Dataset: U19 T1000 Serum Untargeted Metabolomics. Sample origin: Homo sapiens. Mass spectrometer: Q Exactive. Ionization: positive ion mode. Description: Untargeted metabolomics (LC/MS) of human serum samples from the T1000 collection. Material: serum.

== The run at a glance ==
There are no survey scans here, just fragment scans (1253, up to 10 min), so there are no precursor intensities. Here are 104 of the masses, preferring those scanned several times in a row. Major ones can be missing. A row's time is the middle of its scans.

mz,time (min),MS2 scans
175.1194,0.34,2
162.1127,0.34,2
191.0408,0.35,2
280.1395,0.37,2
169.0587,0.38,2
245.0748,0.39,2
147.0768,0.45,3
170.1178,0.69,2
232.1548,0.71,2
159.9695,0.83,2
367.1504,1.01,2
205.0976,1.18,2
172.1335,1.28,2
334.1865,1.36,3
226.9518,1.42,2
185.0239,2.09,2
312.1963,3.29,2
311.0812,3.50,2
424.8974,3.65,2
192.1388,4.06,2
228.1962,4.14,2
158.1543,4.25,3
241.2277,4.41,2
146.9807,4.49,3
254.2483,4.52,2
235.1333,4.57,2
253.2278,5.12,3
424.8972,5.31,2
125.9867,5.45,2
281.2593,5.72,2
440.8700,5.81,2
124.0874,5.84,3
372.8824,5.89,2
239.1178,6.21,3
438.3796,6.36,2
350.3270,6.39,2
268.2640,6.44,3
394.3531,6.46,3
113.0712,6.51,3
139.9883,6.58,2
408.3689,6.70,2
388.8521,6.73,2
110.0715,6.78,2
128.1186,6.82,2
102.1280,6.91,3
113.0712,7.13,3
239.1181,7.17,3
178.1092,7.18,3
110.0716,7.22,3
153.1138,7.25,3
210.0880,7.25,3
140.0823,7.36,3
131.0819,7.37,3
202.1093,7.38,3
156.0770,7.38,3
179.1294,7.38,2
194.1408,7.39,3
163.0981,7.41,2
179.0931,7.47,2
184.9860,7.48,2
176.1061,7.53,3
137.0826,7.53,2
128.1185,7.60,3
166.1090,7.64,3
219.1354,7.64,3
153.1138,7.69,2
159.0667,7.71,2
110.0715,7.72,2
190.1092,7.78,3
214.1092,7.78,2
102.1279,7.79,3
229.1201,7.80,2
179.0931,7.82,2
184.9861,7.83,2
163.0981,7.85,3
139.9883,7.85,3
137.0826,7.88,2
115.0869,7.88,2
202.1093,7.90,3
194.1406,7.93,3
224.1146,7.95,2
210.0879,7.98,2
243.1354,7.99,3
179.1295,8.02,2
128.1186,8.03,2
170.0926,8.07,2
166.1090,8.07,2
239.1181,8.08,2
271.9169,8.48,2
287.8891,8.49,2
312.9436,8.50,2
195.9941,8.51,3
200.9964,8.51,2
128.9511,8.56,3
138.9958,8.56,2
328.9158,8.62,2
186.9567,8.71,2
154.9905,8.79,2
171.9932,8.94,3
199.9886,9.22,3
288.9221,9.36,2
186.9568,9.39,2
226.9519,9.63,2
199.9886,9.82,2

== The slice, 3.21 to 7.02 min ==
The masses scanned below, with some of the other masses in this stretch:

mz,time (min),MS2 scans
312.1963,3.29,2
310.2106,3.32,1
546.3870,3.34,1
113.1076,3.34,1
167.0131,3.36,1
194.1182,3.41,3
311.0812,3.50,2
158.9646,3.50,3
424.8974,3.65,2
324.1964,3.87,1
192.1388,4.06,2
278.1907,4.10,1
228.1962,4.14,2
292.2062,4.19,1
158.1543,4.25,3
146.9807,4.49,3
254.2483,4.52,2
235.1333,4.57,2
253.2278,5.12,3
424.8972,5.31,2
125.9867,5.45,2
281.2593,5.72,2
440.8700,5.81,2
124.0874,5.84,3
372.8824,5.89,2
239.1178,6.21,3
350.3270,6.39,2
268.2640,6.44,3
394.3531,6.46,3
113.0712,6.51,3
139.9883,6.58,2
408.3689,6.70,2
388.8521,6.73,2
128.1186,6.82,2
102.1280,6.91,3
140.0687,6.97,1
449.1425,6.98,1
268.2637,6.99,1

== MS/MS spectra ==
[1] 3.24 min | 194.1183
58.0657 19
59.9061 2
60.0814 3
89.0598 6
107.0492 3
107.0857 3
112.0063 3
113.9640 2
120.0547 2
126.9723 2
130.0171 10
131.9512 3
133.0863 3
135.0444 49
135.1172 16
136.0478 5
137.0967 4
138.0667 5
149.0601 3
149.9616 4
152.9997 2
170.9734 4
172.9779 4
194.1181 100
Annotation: Ion formula probably C11H16NO2+.
Chance of each structure: (3-carboxyphenyl)methyl-trimethylazanium, C[N+](C)(C)Cc1cccc(C(=O)O)c1 as [M]+, p=0.34 | (4-carboxyphenyl)methyl-trimethylazanium, C[N+](C)(C)Cc1ccc(C(=O)O)cc1 as [M]+, p=0.12 | 1,3-Benzodioxolylbutanamine, CCC(N)Cc1ccc2c(c1)OCO2 as [M+H]+, p=0.05 | other, p=0.49
Peaks: 194.1181 C11H16NO2+ (precursor) | 149.0601 C9H9O2+ (loss of C2H7N) | 137.0967 C9H13O+ (loss of C2H3NO) | 135.1172 C10H15+ (loss of CHNO2) | 135.0444 C8H7O2+ (loss of C3H9N) | 107.0857 C8H11+ (loss of C3H5NO2) | 107.0492 C7H7O+ (loss of C4H9NO) | 60.0814 C3H10N+ | 58.0657 C3H8N+

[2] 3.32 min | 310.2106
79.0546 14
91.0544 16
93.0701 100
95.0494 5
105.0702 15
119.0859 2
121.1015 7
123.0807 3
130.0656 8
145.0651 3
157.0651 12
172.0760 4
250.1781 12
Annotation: Small ions: 105.0702 C8H9+, 95.0494 C6H7O+, 93.0701 C7H9+, 91.0544 C7H7+, 79.0546 C6H7+. No confident formula. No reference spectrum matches.

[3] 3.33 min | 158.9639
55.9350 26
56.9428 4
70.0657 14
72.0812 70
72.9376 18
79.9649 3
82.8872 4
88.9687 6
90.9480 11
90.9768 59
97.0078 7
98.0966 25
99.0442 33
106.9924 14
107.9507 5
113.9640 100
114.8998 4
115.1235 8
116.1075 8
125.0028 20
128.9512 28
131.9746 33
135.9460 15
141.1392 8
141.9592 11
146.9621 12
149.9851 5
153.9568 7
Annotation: Likely salt cluster ion. This scan alone may not settle the call.

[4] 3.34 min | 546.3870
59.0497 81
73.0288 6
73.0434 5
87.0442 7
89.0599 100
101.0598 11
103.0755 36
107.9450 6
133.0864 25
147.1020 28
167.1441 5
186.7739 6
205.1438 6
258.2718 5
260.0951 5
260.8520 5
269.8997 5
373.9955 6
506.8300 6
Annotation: Ion formula probably C25H56NO11+. Likely class: Organooxygen compounds.
Chance of each structure for C25H52O11 [M+NH4]+: CCCCOCCOCCOCCOCCOCCOCCOCCOCCOCCOCCOC, p=0.24 | other, p=0.76
Peaks: 205.1438 C10H21O4+ | 167.1441 C11H19O+ | 147.1020 C7H15O3+ | 133.0864 C6H13O3+ | 103.0755 C5H11O2+ | 101.0598 C5H9O2+ | 89.0599 C4H9O2+ | 87.0442 C4H7O2+ | 73.0288 C3H5O2+ | 59.0497 C3H7O+

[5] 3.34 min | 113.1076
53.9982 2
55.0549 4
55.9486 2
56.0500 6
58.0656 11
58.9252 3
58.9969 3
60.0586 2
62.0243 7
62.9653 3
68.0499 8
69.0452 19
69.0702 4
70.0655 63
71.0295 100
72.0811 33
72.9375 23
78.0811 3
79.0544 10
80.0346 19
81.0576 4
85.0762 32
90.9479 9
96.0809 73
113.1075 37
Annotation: Ion formula C6H13N2+; adduct and structure open.
Peaks: 113.1075 C6H13N2+ (precursor) | 96.0809 C6H10N+ (loss of NH3) | 85.0762 C4H9N2+ (loss of C2H4) | 72.0811 C4H10N+ (loss of C2H3N) | 70.0655 C4H8N+ (loss of C2H5N) | 69.0452 C3H5N2+ (loss of C3H8) | 68.0499 C4H6N+ (loss of C2H7N) | 58.0656 C3H8N+ (loss of C3H5N) | 56.0500 C3H6N+ (loss of C3H7N)

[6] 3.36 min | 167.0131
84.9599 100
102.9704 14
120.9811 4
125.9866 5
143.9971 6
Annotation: Likely inorganic or metal-containing ion.

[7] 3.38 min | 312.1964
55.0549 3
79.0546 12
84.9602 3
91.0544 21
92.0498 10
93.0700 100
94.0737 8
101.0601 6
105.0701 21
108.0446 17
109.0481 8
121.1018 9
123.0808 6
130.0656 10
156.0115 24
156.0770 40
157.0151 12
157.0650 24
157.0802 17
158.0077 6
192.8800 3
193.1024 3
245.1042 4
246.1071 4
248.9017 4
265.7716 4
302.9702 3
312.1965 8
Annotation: Ion formula C20H26NO2+; adduct and structure open. This scan alone may not settle the call.
Peaks: 312.1965 C20H26NO2+ (precursor) | 157.0650 C11H9O+ | 130.0656 C9H8N+ | 123.0808 C8H11O+ | 121.1018 C9H13+ | 108.0446 C6H6NO+ | 105.0701 C8H9+ | 101.0601 C5H9O2+ | 93.0700 C7H9+ | 92.0498 C6H6N+ | 91.0544 C7H7+ | 79.0546 C6H7+

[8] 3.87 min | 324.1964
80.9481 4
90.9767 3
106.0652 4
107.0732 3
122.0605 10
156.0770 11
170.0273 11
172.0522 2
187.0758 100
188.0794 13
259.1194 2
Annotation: Ion formula probably C21H26NO2+.
Peaks: 187.0758 C12H11O2+ | 122.0605 C7H8NO+

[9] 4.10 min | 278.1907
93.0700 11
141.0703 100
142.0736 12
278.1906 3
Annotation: C20H23N, seen as [M+H]+: *NCc1cccc2ccccc12 with * = one 9:3 alkyl chain.
Peaks: 278.1906 C20H24N+ (precursor) | 141.0703 C11H9+ | 93.0700 C7H9+

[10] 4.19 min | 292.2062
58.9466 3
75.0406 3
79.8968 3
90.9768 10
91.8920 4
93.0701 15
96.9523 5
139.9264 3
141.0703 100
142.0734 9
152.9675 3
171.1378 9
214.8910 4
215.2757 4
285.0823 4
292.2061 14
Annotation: Ion formula C21H26N+; adduct and structure open. Likely class: Naphthalenes. This scan alone may not settle the call.
Peaks: 292.2061 C21H26N+ (precursor) | 141.0703 C11H9+ | 93.0701 C7H9+

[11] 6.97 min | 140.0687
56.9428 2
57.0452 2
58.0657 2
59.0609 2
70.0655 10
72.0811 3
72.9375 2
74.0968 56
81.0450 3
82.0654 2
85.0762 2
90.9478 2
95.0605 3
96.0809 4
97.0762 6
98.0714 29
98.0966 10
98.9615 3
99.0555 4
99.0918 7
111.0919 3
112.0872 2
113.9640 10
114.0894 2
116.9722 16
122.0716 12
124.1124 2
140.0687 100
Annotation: Small ions: 99.0555 C4H7N2O+, 98.0714 C4H8N3+, 95.0605 C5H7N2+, 72.0811 C4H10N+, 70.0655 C4H8N+. No confident formula. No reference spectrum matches.

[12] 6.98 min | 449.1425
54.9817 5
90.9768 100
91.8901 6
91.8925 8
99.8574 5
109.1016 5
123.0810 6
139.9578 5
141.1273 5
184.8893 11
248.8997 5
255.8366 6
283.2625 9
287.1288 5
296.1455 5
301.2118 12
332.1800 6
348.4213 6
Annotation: Small ions: 123.0810 C8H11O+, 109.1016 C8H13+. No confident formula. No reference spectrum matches.

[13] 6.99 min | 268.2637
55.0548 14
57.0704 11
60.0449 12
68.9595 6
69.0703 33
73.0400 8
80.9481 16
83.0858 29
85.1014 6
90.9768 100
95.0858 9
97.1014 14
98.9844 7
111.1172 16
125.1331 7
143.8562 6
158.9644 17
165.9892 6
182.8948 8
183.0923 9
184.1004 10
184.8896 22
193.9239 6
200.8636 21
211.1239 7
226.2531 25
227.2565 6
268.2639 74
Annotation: Ion formula probably C17H34NO+.

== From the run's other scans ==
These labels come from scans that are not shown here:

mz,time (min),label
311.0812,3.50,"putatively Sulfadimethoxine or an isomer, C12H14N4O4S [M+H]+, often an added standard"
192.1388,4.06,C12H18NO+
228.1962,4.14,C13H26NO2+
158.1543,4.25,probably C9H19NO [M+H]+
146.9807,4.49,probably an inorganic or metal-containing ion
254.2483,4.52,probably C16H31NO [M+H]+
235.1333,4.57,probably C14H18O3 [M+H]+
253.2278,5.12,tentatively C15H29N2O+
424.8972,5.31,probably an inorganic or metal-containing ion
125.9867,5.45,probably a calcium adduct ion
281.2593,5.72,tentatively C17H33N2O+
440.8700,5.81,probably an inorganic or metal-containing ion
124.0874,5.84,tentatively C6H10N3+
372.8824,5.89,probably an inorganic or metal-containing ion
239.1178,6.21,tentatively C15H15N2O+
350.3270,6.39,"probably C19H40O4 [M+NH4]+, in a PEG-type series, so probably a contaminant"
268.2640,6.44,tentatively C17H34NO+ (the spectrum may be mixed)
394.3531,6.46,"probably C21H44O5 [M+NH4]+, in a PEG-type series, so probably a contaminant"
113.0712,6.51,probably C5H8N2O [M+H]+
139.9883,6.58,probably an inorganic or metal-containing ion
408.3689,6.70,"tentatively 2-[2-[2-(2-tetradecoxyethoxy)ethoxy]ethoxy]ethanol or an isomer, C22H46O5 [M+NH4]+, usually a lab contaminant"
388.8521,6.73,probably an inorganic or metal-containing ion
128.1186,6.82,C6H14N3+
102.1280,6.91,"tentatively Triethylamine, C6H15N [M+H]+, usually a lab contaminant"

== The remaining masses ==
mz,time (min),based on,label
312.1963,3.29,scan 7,probably C20H26NO2+
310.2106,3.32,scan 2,unassigned
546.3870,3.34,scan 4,tentatively C25H56NO11+
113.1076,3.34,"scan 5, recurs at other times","C6H13N2+ (perhaps background, or a peak's tail)"
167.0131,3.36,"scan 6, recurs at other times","probably an inorganic or metal-containing ion (perhaps background, or a peak's tail)"
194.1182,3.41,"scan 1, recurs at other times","tentatively C11H16NO2+ (perhaps background, or a peak's tail)"
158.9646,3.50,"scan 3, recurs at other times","probably a salt cluster ion (perhaps background, or a peak's tail)"
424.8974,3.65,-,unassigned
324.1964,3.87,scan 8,tentatively C21H26NO2+
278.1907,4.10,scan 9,probably C20H23N [M+H]+
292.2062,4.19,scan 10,probably C21H26N+
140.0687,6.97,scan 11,unassigned
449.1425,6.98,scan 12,unassigned
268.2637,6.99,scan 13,tentatively C17H34NO+